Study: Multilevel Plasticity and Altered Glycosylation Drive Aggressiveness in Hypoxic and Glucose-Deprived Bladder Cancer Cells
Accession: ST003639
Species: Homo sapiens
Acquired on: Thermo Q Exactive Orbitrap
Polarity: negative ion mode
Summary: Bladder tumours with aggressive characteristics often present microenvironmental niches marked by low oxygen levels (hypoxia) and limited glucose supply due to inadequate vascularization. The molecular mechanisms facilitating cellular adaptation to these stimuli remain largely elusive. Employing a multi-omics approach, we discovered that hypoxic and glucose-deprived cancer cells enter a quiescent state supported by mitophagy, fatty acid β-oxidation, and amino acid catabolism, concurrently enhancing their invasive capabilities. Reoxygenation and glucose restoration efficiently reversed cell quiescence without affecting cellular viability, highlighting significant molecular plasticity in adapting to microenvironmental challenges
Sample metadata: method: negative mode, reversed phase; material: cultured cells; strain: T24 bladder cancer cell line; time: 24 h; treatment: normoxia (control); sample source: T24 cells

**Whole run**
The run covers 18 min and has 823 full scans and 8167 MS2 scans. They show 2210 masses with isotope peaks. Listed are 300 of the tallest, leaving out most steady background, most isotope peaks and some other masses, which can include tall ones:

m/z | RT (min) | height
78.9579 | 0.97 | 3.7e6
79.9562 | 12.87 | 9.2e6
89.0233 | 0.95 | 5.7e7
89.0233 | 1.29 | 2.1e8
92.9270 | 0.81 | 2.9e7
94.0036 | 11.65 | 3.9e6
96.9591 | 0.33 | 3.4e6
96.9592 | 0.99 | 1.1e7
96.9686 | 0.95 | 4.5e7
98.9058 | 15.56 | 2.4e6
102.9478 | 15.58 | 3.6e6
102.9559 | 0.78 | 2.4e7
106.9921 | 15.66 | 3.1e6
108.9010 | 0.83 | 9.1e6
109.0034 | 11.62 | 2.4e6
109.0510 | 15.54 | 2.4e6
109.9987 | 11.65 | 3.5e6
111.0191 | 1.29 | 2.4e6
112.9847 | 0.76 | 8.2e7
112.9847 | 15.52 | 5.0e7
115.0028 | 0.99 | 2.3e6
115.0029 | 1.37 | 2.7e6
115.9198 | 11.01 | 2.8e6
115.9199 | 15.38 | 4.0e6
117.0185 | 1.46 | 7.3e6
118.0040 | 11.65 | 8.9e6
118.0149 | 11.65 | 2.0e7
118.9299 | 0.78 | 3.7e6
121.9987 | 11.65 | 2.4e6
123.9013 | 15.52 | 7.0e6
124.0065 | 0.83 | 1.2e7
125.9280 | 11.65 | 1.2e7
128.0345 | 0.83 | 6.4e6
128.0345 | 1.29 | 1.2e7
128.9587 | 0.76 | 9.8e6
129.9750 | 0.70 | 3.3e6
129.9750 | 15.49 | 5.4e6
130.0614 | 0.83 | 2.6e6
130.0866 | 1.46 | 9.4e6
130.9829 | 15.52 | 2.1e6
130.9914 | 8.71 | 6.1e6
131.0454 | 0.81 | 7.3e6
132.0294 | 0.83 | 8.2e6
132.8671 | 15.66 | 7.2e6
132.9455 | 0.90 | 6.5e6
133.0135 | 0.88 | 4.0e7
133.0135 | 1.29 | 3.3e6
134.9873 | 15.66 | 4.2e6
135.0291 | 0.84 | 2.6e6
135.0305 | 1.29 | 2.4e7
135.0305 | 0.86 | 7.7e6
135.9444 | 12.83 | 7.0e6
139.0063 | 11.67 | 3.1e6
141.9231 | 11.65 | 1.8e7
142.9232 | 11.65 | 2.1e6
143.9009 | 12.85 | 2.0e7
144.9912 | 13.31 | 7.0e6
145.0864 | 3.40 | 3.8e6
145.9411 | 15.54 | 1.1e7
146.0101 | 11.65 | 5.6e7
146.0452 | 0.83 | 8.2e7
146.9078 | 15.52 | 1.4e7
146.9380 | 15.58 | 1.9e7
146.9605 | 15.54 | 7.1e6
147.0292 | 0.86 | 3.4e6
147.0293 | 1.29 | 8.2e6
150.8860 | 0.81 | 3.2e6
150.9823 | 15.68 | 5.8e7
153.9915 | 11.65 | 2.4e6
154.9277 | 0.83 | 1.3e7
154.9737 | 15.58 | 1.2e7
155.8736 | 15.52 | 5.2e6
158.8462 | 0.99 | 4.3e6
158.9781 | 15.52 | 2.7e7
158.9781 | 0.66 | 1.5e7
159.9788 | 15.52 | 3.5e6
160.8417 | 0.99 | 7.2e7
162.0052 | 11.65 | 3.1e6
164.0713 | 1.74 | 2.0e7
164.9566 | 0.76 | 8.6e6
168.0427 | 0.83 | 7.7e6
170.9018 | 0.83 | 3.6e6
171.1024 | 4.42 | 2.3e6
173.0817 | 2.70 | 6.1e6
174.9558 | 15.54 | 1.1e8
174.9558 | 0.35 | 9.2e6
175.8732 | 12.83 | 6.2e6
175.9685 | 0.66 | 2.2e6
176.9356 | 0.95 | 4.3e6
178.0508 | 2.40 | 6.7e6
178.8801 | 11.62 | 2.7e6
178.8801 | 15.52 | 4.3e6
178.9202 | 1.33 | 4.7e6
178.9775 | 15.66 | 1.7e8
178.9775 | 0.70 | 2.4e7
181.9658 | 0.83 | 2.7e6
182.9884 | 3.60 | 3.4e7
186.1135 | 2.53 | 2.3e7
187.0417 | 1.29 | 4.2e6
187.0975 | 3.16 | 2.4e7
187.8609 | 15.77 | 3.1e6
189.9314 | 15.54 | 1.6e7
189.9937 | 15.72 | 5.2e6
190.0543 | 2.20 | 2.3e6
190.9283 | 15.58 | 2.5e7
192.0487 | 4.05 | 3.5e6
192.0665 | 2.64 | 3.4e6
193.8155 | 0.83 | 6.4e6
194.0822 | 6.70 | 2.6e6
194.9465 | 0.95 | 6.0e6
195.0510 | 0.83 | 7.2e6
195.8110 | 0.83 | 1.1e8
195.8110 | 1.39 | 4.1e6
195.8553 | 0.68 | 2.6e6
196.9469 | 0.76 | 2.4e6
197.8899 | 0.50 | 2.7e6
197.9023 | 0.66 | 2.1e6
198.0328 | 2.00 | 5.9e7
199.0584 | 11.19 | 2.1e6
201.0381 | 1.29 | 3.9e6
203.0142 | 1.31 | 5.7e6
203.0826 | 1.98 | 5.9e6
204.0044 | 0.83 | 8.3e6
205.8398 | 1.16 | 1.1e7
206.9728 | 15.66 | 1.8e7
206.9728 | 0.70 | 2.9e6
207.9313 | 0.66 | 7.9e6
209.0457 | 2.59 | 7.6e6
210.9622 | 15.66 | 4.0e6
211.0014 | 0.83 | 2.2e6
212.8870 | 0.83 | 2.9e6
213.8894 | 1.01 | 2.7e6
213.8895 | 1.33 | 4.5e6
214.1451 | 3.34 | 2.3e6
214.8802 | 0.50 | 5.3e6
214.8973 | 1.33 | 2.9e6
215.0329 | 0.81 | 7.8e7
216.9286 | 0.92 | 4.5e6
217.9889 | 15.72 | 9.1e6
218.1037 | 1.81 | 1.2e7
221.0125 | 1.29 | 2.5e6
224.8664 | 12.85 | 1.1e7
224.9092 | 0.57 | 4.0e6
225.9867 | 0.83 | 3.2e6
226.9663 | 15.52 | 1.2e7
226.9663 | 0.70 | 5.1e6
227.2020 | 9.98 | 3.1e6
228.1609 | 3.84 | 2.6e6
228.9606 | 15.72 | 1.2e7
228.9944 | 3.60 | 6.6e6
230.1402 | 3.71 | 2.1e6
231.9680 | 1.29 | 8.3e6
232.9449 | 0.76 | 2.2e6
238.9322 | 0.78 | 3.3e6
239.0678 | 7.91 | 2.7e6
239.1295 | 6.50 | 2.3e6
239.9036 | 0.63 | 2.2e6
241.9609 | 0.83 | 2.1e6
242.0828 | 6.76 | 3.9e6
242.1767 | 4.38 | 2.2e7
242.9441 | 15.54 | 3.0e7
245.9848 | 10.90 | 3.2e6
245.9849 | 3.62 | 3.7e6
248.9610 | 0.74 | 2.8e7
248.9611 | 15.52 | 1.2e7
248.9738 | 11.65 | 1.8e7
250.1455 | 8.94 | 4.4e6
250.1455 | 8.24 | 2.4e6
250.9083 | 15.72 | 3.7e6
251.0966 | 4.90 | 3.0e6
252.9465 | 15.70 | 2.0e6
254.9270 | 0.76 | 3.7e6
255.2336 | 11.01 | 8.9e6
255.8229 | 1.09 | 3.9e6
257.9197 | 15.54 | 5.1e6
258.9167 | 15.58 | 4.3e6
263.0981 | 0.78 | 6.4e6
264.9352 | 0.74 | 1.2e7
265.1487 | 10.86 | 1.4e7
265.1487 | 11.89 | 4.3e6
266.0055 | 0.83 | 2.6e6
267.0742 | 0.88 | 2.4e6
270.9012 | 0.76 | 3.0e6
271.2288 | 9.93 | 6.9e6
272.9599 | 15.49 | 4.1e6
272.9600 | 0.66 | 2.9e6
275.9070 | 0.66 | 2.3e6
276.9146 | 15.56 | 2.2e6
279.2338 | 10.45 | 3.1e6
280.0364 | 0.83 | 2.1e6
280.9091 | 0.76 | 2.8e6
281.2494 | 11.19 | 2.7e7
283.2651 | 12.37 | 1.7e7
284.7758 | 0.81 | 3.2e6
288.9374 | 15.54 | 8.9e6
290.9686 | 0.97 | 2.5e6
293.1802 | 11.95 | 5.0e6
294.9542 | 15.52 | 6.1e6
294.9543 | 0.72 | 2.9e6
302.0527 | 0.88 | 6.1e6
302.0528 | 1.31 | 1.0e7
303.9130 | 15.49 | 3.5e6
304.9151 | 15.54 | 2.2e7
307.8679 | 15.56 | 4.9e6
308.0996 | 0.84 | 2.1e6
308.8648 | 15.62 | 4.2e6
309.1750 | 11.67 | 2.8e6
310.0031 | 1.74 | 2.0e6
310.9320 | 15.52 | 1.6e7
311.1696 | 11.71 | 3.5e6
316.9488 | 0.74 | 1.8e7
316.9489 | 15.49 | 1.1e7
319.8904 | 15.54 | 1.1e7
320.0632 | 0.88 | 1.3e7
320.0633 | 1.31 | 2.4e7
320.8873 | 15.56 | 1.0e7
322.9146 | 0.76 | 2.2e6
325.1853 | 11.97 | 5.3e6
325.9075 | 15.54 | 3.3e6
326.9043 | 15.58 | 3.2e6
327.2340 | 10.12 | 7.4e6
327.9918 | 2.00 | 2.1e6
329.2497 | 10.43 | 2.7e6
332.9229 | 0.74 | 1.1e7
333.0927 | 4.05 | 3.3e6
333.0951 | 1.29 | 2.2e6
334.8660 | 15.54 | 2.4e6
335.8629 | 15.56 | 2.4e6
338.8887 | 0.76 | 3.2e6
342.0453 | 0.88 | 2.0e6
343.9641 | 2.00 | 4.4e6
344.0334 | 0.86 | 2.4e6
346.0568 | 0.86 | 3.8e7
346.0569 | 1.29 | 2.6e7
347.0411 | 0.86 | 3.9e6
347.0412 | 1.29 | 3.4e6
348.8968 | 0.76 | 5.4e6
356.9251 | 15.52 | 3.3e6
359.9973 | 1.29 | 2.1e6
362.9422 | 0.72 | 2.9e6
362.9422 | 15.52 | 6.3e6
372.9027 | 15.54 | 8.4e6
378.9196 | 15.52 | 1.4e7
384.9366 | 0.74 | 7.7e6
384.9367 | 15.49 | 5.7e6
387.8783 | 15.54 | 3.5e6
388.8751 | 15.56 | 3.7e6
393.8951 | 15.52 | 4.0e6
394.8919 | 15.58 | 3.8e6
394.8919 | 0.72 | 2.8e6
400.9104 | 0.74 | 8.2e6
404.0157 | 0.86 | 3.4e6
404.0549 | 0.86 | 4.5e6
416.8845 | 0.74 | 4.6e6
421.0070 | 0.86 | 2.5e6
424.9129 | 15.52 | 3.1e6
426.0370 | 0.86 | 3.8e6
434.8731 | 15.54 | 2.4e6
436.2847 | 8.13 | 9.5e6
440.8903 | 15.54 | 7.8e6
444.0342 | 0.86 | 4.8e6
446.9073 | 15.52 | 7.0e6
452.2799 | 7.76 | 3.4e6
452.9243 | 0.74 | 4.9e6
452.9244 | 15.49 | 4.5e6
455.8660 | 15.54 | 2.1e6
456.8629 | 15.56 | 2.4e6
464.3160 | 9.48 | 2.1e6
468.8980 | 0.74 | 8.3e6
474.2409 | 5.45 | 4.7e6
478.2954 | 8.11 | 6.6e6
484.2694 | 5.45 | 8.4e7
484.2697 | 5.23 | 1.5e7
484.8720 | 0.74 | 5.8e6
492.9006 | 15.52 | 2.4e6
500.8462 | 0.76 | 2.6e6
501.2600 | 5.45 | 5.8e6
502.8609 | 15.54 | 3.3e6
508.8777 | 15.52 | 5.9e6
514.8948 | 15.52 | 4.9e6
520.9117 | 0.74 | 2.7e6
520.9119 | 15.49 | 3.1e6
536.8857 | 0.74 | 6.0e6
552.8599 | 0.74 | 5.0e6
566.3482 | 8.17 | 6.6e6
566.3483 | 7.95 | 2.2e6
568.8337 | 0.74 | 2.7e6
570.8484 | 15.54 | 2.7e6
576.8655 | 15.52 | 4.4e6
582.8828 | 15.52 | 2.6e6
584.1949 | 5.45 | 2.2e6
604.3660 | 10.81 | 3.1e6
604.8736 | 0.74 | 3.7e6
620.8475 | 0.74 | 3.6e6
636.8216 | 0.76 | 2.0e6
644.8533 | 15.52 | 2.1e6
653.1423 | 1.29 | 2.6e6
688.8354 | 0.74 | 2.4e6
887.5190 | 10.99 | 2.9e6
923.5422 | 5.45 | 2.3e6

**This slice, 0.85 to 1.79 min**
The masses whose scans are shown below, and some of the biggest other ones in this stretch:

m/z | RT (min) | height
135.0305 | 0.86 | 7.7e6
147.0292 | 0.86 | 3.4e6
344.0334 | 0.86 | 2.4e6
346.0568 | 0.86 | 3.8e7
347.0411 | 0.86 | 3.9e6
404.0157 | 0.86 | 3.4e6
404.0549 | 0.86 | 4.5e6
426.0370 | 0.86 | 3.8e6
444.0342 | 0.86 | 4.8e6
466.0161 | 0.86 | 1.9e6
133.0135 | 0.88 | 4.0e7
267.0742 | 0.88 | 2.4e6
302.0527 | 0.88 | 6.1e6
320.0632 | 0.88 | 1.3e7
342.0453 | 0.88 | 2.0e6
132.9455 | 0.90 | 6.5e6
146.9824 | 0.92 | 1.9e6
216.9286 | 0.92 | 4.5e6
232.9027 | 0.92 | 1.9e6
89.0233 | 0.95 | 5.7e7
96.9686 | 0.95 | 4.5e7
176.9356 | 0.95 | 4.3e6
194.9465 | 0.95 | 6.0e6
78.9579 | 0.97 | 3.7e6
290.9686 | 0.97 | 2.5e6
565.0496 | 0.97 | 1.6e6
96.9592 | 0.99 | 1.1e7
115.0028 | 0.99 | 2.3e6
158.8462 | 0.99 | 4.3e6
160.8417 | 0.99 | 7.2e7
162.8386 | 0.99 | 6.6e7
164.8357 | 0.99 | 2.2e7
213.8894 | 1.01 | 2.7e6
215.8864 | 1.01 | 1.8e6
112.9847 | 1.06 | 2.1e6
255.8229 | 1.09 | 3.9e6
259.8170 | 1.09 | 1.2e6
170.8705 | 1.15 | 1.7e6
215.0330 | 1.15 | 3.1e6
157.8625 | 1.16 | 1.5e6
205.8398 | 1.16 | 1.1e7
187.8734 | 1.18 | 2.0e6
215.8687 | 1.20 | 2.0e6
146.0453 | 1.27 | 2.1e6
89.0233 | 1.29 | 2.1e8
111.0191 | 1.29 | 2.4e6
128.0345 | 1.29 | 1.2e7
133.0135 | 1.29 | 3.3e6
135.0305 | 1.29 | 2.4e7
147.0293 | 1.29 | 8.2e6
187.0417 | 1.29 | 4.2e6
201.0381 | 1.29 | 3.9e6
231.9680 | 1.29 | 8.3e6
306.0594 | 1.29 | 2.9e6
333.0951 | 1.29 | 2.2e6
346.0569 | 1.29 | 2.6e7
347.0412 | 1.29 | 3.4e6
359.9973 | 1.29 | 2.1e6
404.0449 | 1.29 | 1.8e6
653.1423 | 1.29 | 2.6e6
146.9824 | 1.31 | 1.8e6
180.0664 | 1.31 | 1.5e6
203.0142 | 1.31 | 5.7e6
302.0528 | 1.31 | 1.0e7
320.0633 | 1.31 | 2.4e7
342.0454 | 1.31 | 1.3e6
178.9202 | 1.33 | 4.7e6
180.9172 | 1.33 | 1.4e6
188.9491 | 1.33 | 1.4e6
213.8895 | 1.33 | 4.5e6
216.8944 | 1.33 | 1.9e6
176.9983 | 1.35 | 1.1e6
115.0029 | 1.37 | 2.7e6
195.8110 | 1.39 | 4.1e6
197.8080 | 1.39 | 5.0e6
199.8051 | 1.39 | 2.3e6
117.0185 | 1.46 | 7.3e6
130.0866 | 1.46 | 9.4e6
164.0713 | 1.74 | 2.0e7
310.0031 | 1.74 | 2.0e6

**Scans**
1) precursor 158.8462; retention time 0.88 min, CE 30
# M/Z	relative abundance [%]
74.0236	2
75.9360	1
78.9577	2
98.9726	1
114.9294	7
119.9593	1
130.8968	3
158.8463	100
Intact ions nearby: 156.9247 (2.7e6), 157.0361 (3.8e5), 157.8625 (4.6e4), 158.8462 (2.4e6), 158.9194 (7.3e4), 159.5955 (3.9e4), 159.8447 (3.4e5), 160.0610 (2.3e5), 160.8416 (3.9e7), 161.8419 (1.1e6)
Reads as inorganic or metal-containing ion. Estimated probability 0.80.

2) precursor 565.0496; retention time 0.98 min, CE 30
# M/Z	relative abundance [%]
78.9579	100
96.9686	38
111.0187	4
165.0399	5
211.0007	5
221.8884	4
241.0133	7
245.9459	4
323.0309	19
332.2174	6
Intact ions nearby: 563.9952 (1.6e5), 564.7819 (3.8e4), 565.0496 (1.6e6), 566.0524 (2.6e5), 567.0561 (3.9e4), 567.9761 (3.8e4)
C15H24N2O17P2, seen as [M-H]-. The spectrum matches Uridine diphosphate glucose, O=c1nc(O)ccn1C1OC(COP(=O)(O)OP(=O)(O)OC2OC(CO)C(O)C(O)C2O)C(O)C1O (MSI level 2). Isomers are not excluded.
Assigned peaks:
78.9579 = O3P-
96.9686 = H2O4P-
111.0187 = C4H3N2O2-
211.0007 = C5H8O7P-

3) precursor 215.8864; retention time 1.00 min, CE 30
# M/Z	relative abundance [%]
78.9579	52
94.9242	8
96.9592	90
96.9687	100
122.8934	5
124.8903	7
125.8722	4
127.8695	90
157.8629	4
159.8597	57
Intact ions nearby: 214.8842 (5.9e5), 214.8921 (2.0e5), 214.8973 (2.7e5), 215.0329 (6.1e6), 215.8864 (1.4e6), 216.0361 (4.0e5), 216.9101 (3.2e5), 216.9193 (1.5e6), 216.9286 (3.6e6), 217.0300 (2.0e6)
Reads as inorganic or metal-containing ion. Estimated probability 0.80.

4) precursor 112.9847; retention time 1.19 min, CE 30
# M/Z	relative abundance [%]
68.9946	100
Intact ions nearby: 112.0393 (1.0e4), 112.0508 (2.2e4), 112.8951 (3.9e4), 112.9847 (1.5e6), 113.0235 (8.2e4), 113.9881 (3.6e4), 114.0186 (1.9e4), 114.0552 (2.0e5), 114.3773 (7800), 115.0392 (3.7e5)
[M-H]- of C2HF3O2; a weak lead is Trifluoroacetic acid, O=C(O)C(F)(F)F or something close to it. Estimated probability 0.52.
Ranked candidates for C2HF3O2 [M-H]-:
Trifluoroacetic acid, O=C(O)C(F)(F)F, p=49%
other, p=51%
Assigned peaks:
68.9946 = CF3- (loss of CO2)

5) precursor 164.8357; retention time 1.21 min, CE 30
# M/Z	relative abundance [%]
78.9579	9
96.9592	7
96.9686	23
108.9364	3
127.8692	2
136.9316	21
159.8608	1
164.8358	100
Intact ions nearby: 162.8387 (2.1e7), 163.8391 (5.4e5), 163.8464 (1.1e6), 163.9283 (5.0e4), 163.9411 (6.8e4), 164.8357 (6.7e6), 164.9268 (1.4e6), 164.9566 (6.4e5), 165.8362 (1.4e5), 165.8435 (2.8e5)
Reads as inorganic or metal-containing ion. Estimated probability 0.80.

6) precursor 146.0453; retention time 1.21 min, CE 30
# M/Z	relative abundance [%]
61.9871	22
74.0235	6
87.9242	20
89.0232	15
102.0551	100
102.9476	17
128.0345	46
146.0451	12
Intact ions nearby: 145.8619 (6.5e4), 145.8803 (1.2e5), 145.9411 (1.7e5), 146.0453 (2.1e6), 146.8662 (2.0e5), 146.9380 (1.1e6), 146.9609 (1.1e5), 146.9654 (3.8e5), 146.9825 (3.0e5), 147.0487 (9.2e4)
Composition C5H8NO4-; not identified further. This scan alone may not settle the call. Estimated probability 0.94.
Assigned peaks:
74.0235 = C2H4NO2- (loss of C3H4O2)
89.0232 = C3H5O3- (loss of C2H3NO)
102.0551 = C4H8NO2- (loss of CO2)
128.0345 = C5H6NO3- (loss of H2O)
146.0451 = precursor

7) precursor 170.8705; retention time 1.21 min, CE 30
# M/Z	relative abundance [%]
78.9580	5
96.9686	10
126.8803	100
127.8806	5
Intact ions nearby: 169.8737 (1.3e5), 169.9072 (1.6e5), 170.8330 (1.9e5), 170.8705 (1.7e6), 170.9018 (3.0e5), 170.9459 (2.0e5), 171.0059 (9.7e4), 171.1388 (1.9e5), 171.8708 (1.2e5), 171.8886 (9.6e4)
Reads as inorganic or metal-containing ion. Estimated probability 0.80.

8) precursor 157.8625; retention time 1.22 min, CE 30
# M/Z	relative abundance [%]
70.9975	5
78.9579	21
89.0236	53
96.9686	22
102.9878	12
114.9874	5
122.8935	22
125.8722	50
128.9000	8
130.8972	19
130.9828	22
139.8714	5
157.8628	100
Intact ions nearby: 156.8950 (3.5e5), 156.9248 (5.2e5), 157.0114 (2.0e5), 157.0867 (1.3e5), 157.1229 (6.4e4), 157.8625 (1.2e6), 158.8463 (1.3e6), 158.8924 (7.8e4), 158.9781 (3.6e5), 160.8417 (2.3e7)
Reads as inorganic or metal-containing ion. Estimated probability 0.80.

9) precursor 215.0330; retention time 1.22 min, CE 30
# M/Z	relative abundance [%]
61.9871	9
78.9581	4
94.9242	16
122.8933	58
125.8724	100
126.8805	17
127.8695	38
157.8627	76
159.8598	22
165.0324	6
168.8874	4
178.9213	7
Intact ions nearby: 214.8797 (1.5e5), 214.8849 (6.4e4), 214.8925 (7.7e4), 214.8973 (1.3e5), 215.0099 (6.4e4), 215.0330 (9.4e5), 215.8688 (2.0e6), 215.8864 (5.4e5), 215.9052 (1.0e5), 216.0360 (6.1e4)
Reads as inorganic or metal-containing ion. Estimated probability 0.80.

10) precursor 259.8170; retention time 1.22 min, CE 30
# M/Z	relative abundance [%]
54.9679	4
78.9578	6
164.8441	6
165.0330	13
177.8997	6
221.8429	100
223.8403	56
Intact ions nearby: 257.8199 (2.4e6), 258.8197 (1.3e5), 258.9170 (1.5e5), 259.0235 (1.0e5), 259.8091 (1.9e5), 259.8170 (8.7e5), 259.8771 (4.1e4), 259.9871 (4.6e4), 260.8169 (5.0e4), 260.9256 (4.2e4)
Reads as inorganic or metal-containing ion. Estimated probability 0.65.

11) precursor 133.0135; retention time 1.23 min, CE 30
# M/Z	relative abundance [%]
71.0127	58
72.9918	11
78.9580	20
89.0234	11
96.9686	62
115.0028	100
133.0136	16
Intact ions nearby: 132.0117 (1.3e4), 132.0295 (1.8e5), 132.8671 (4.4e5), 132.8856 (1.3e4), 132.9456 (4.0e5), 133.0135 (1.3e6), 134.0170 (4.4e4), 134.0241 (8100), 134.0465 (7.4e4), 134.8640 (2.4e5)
Composition C4H5O5-; not identified further. Estimated probability 0.91.
Assigned peaks:
71.0127 = C3H3O2- (loss of CH2O3)
72.9918 = C2HO3- (loss of C2H4O2)
89.0234 = C3H5O3- (loss of CO2)
115.0028 = C4H3O4- (loss of H2O)
133.0136 = precursor

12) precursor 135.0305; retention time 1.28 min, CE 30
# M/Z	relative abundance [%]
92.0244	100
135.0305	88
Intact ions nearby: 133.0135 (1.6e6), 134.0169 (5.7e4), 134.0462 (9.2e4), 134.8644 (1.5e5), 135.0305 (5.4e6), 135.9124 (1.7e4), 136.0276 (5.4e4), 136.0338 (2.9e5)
Composition C5H3N4O-; not identified further. Estimated probability 1.00.
Assigned peaks:
92.0244 = C4H2N3- (loss of HNCO)
135.0305 = precursor

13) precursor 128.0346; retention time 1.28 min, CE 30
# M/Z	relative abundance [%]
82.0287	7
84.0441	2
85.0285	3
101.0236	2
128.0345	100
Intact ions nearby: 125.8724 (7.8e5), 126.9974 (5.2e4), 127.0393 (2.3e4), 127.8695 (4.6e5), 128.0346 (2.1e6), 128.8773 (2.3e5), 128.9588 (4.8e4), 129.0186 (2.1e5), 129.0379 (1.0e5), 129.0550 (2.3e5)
Composition C5H6NO3-; not identified further. Estimated probability 0.92.
Assigned peaks:
82.0287 = C4H4NO- (loss of CH2O2)
84.0441 = C4H6NO- (loss of CO2)
85.0285 = C4H5O2- (loss of HNCO)
101.0236 = C4H5O3- (loss of HCN)
128.0345 = precursor

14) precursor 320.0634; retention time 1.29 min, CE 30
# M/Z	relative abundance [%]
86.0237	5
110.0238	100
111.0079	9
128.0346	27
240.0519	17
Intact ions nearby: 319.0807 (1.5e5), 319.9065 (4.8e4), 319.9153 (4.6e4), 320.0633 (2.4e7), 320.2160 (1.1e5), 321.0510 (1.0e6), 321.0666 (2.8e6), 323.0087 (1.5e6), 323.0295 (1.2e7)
C11H14NO10-; most likely C11H15NO10 as [M-H]-. No structure assigned. Estimated probability 1.00. Class: Carboxylic acids and derivatives.
Ranked candidates for C11H15NO10 [M-H]-:
O=C(O)CCC(NC(=O)CC(O)(CC(=O)O)C(=O)O)C(=O)O, p=47%
O=C(O)CCC(NC(=O)C(O)(CC(=O)O)CC(=O)O)C(=O)O, p=30%
other, p=23%
Assigned peaks:
86.0237 = C3H4NO2-
110.0238 = C5H4NO2-
111.0079 = C5H3O3-
128.0346 = C5H6NO3- (loss of C6H8O7)
240.0519 = C10H10NO6- (loss of CH4O4)

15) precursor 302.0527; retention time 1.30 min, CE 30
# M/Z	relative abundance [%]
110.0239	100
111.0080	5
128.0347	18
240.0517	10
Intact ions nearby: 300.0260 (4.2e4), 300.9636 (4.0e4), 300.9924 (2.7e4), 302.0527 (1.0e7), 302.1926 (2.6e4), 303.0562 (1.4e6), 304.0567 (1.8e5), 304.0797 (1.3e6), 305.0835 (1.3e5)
C11H12NO9-; most likely C11H13NO9 as [M-H]-. No structure assigned. Estimated probability 0.98.
Ranked candidates for C11H13NO9 [M-H]-:
O=C(O)CCC(C(=O)O)N1C(=O)CC(O)(CC(=O)O)C1=O, p=12%
O=C(O)C=C(CC(=O)NC(CCC(=O)O)C(=O)O)C(=O)O (in silico), p=11%
other, p=77%
Assigned peaks:
110.0239 = C5H4NO2- (loss of C6H8O7)
111.0080 = C5H3O3- (loss of C6H9NO6)
128.0347 = C5H6NO3- (loss of C6H6O6)
240.0517 = C10H10NO6- (loss of CH2O3)

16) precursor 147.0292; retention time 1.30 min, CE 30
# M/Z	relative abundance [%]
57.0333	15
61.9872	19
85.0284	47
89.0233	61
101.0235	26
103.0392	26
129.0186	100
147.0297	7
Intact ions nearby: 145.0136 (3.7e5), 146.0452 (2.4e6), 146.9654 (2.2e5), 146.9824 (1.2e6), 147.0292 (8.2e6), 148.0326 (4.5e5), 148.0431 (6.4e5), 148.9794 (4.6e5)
Composition C5H7O5-; not identified further. Estimated probability 0.92.
Assigned peaks:
57.0333 = C3H5O- (loss of C2H2O4)
85.0284 = C4H5O2- (loss of CH2O3)
89.0233 = C3H5O3- (loss of C2H2O2)
101.0235 = C4H5O3- (loss of CH2O2)
103.0392 = C4H7O3- (loss of CO2)
129.0186 = C5H5O4- (loss of H2O)
147.0297 = precursor

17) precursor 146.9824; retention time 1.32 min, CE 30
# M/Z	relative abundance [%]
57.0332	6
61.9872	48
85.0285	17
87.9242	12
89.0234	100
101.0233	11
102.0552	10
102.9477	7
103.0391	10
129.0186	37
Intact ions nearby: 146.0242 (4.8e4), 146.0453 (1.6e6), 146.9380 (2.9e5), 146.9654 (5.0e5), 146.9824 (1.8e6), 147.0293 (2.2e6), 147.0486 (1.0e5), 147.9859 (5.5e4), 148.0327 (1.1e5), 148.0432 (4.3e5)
No annotation. The spectrum may be mixed.

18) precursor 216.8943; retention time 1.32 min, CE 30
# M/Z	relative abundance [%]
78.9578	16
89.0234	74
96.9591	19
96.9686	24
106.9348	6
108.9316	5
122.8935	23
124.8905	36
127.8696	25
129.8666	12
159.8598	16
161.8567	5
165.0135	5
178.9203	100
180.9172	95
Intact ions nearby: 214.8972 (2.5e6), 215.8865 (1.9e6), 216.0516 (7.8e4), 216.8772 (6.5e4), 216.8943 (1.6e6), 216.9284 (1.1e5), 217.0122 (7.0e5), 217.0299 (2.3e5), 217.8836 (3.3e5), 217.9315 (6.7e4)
Reads as inorganic or metal-containing ion. Estimated probability 0.80.

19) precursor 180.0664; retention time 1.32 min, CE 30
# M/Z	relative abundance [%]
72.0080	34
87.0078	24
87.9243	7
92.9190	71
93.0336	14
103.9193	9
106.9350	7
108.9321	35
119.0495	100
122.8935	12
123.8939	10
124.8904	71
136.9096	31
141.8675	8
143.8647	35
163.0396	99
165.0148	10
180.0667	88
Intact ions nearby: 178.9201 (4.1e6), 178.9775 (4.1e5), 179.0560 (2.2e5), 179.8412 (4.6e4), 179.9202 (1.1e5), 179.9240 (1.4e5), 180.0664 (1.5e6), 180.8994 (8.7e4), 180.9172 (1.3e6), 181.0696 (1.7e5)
Likely Tyrosine, NC(Cc1ccc(O)cc1)C(=O)O (C9H11NO3, [M-H]-).

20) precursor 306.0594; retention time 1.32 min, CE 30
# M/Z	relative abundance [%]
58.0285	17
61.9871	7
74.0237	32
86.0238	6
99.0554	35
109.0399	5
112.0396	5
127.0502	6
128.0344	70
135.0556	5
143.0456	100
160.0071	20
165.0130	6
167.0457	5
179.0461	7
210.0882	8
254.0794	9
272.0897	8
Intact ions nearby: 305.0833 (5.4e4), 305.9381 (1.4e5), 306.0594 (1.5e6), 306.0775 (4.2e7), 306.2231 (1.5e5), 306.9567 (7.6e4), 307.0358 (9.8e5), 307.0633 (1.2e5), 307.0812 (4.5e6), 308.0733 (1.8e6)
Tentative formulas, best first: C9H12N3O9-, score 0.42. The spectrum may be mixed.

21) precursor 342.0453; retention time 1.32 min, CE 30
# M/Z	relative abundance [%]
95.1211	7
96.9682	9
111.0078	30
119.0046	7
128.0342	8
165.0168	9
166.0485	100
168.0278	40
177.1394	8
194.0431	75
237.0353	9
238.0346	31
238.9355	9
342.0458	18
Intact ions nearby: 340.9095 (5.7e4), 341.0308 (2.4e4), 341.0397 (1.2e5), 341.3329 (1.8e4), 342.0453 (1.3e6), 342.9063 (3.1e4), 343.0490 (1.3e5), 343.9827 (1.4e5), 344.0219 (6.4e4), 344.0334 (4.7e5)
Appears at about the same time as scan 14, and the two masses fit one molecule, C11H15NO10, as [M-H]- there and [M+Na-2H]- here. That would make the ion C11H13NNaO10-.
Assigned peaks:
111.0078 = C5H3O3-
128.0342 = C5H6NO3-
165.0168 = C6H6NaO4- (loss of C5H7NO6)
166.0485 = C6H9NNaO3- (loss of C5H4O7)
168.0278 = C5H7NNaO4- (loss of C6H6O6)
194.0431 = C7H9NNaO4- (loss of C4H4O6)
237.0353 = C9H10NaO6- (loss of C2H3NO4)
238.0346 = C10H8NO6-
342.0458 = precursor

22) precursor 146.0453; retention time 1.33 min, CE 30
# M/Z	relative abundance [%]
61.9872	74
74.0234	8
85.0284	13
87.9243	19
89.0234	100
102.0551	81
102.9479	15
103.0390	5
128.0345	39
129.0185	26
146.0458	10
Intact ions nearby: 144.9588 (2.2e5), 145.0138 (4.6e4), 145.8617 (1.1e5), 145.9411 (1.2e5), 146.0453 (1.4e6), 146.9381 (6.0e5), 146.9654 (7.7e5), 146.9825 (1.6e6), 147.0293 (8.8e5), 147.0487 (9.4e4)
Composition C5H8NO4-; not identified further. Estimated probability 0.92.
Assigned peaks:
74.0234 = C2H4NO2- (loss of C3H4O2)
85.0284 = C4H5O2- (loss of CH3NO2)
89.0234 = C3H5O3- (loss of C2H3NO)
102.0551 = C4H8NO2- (loss of CO2)
103.0390 = C4H7O3- (loss of HNCO)
128.0345 = C5H6NO3- (loss of H2O)
129.0185 = C5H5O4- (loss of NH3)
146.0458 = precursor

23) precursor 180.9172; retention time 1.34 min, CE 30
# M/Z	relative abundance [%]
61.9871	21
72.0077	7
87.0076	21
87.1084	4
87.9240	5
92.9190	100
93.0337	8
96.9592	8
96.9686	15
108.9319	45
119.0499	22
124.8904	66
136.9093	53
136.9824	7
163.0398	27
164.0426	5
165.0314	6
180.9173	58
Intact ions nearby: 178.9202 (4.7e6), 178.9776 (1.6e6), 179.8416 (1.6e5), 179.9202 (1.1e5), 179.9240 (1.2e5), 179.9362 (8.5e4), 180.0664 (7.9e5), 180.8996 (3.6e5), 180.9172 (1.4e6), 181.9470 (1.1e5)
Reads as inorganic or metal-containing ion. Estimated probability 0.80.

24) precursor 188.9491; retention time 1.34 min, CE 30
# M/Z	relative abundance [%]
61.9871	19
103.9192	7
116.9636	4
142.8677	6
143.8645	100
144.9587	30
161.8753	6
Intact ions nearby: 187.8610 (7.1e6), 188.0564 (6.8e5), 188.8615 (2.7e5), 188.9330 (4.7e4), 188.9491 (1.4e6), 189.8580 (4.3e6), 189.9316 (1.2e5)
Reads as inorganic or metal-containing ion. Estimated probability 0.80.

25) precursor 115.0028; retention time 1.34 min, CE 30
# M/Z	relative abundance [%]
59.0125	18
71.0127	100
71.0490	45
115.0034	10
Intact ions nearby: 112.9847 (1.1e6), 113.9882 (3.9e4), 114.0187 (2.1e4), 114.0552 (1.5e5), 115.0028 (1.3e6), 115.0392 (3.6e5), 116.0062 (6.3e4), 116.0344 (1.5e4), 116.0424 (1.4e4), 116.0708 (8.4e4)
[M-H]- of C4H4O4; best candidate, uncertain: Fumaric acid, O=C(O)C=CC(=O)O. Estimated probability 0.66.
Ranked candidates for C4H4O4 [M-H]-:
Fumaric acid, O=C(O)C=CC(=O)O, p=66%
other, p=34%
Assigned peaks:
59.0125 = C2H3O2- (loss of C2O2)
71.0127 = C3H3O2- (loss of CO2)
115.0034 = precursor

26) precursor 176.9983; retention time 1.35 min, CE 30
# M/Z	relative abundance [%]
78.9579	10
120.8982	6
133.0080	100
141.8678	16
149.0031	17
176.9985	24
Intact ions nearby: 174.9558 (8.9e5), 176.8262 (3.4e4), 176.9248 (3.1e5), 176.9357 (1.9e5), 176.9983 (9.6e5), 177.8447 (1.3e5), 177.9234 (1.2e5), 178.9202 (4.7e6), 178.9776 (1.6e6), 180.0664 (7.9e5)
Precursor loses CO to 149.0031, CO2 to 133.0080. Tentative formulas, best first: C4H5N2O4S-, score 0.43.

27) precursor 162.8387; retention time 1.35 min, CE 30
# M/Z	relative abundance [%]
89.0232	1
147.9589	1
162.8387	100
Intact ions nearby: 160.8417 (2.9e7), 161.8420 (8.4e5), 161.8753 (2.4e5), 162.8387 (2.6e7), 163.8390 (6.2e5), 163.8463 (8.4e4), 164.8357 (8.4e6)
Reads as inorganic or metal-containing ion. This scan alone may not settle the call. Estimated probability 0.77.

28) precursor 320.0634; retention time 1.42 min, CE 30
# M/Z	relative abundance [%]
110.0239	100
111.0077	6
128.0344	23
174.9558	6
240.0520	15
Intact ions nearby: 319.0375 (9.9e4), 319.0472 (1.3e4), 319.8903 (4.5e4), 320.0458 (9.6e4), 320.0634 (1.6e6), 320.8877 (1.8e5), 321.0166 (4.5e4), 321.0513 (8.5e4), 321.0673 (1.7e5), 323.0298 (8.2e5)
C11H14NO10-; most likely C11H15NO10 as [M-H]-. No structure assigned. Estimated probability 0.98. Class: Carboxylic acids and derivatives.
Ranked candidates for C11H15NO10 [M-H]-:
O=C(O)CCC(NC(=O)CC(O)(CC(=O)O)C(=O)O)C(=O)O, p=47%
O=C(O)CCC(NC(=O)C(O)(CC(=O)O)CC(=O)O)C(=O)O, p=30%
other, p=23%
Assigned peaks:
110.0239 = C5H4NO2-
111.0077 = C5H3O3-
128.0344 = C5H6NO3- (loss of C6H8O7)
240.0520 = C10H10NO6- (loss of CH4O4)

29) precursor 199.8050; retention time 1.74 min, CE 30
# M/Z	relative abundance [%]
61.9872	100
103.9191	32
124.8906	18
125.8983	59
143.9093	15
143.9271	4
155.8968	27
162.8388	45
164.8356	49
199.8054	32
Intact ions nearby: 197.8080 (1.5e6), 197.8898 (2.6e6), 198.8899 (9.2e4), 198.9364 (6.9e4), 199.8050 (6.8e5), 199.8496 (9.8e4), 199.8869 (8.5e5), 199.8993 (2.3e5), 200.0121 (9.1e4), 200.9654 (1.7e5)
Reads as inorganic or metal-containing ion. Estimated probability 0.80. The spectrum may be mixed.

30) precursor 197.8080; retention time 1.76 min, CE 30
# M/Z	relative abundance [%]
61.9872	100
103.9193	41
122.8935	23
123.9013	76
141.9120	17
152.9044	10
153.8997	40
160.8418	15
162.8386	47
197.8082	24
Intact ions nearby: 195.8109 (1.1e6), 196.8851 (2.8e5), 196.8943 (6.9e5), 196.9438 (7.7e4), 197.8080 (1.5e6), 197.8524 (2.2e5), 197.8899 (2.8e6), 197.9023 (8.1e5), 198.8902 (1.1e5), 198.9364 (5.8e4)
Reads as inorganic or metal-containing ion. Estimated probability 0.80. The spectrum may be mixed.

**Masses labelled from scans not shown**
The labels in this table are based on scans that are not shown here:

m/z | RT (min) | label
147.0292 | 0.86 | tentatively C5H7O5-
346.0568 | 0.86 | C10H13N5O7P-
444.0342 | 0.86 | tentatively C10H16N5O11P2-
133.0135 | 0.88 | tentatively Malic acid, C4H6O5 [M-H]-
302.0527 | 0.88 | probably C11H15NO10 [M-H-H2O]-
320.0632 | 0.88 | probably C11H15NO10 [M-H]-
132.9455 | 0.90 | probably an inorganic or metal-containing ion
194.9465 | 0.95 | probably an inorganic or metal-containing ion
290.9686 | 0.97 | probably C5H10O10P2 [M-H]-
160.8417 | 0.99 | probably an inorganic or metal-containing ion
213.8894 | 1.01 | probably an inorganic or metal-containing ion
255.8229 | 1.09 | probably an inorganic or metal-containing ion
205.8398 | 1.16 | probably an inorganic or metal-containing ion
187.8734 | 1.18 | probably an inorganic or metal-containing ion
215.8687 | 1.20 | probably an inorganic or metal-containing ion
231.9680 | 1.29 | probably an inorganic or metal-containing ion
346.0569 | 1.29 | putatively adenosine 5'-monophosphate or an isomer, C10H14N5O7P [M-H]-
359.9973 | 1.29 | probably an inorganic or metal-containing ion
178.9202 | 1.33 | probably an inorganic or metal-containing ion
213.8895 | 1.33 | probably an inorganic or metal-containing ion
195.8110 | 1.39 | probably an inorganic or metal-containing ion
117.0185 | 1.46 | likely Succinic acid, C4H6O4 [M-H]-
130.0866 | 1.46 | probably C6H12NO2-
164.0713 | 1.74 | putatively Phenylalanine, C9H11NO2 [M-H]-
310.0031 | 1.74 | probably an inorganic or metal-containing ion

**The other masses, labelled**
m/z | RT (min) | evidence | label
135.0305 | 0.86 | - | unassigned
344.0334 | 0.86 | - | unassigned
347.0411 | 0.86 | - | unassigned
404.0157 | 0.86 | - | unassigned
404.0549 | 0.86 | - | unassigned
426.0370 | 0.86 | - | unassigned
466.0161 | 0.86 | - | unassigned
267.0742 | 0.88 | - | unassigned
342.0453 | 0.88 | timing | probably [M+Na-2H]- of the molecule that gives 320.0632 (C11H15NO10)
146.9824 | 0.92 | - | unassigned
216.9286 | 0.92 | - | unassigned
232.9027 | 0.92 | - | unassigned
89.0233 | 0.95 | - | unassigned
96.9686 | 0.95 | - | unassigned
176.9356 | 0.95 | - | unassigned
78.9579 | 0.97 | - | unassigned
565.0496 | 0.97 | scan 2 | putatively Uridine diphosphate glucose or an isomer, C15H24N2O17P2 [M-H]-
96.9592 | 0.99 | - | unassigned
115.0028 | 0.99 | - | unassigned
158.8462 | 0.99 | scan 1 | probably an inorganic or metal-containing ion
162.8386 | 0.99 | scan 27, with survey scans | probably an isotope peak of 160.8417
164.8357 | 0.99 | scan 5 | probably an inorganic or metal-containing ion
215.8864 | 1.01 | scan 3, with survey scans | probably an isotope peak of 213.8894
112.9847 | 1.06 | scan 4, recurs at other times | tentatively Trifluoroacetic acid or an isomer, C2HF3O2 [M-H]-, usually a lab contaminant (perhaps background, or a peak's tail)
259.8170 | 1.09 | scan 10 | probably an inorganic or metal-containing ion
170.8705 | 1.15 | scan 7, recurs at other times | probably an inorganic or metal-containing ion (perhaps background, or a peak's tail)
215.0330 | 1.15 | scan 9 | probably an inorganic or metal-containing ion
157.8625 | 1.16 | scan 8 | probably an inorganic or metal-containing ion
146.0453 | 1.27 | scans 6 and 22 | probably C5H8NO4-
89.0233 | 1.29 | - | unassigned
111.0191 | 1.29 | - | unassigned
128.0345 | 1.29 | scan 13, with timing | C5H6NO3-, probably an in-source fragment of the molecule that gives 320.0633 (C11H15NO10)
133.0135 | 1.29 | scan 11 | C4H5O5-
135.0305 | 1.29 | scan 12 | C5H3N4O-
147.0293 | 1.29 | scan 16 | C5H7O5-
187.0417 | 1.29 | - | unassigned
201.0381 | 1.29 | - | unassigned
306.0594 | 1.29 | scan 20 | unassigned
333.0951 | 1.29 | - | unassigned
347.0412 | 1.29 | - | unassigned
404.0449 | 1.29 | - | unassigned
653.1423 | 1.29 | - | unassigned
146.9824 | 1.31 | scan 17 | unassigned
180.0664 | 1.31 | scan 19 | likely Tyrosine, C9H11NO3 [M-H]-
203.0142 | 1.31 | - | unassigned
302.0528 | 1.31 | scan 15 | probably C11H13NO9 [M-H]-
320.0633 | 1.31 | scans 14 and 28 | probably C11H15NO10 [M-H]-
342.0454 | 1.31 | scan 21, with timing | probably [M+Na-2H]- of the molecule that gives 320.0633 (C11H15NO10)
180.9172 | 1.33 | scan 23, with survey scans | probably an isotope peak of 178.9202
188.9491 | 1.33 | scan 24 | probably an inorganic or metal-containing ion
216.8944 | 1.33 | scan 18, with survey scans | probably an isotope peak of 214.8973
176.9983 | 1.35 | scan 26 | unassigned
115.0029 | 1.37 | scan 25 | tentatively Fumaric acid, C4H4O4 [M-H]-
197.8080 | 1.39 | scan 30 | probably an inorganic or metal-containing ion
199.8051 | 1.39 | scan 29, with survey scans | probably an isotope peak of 197.8080

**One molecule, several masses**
- At 0.88 min, 2 masses probably come from one molecule, C11H15NO10: 320.0632 [M-H]- and 342.0453 [M+Na-2H]-.
- At 1.31 min, 3 masses probably come from one molecule, C11H15NO10: 320.0633 [M-H]-, 342.0454 [M+Na-2H]- and 128.0345 fragment.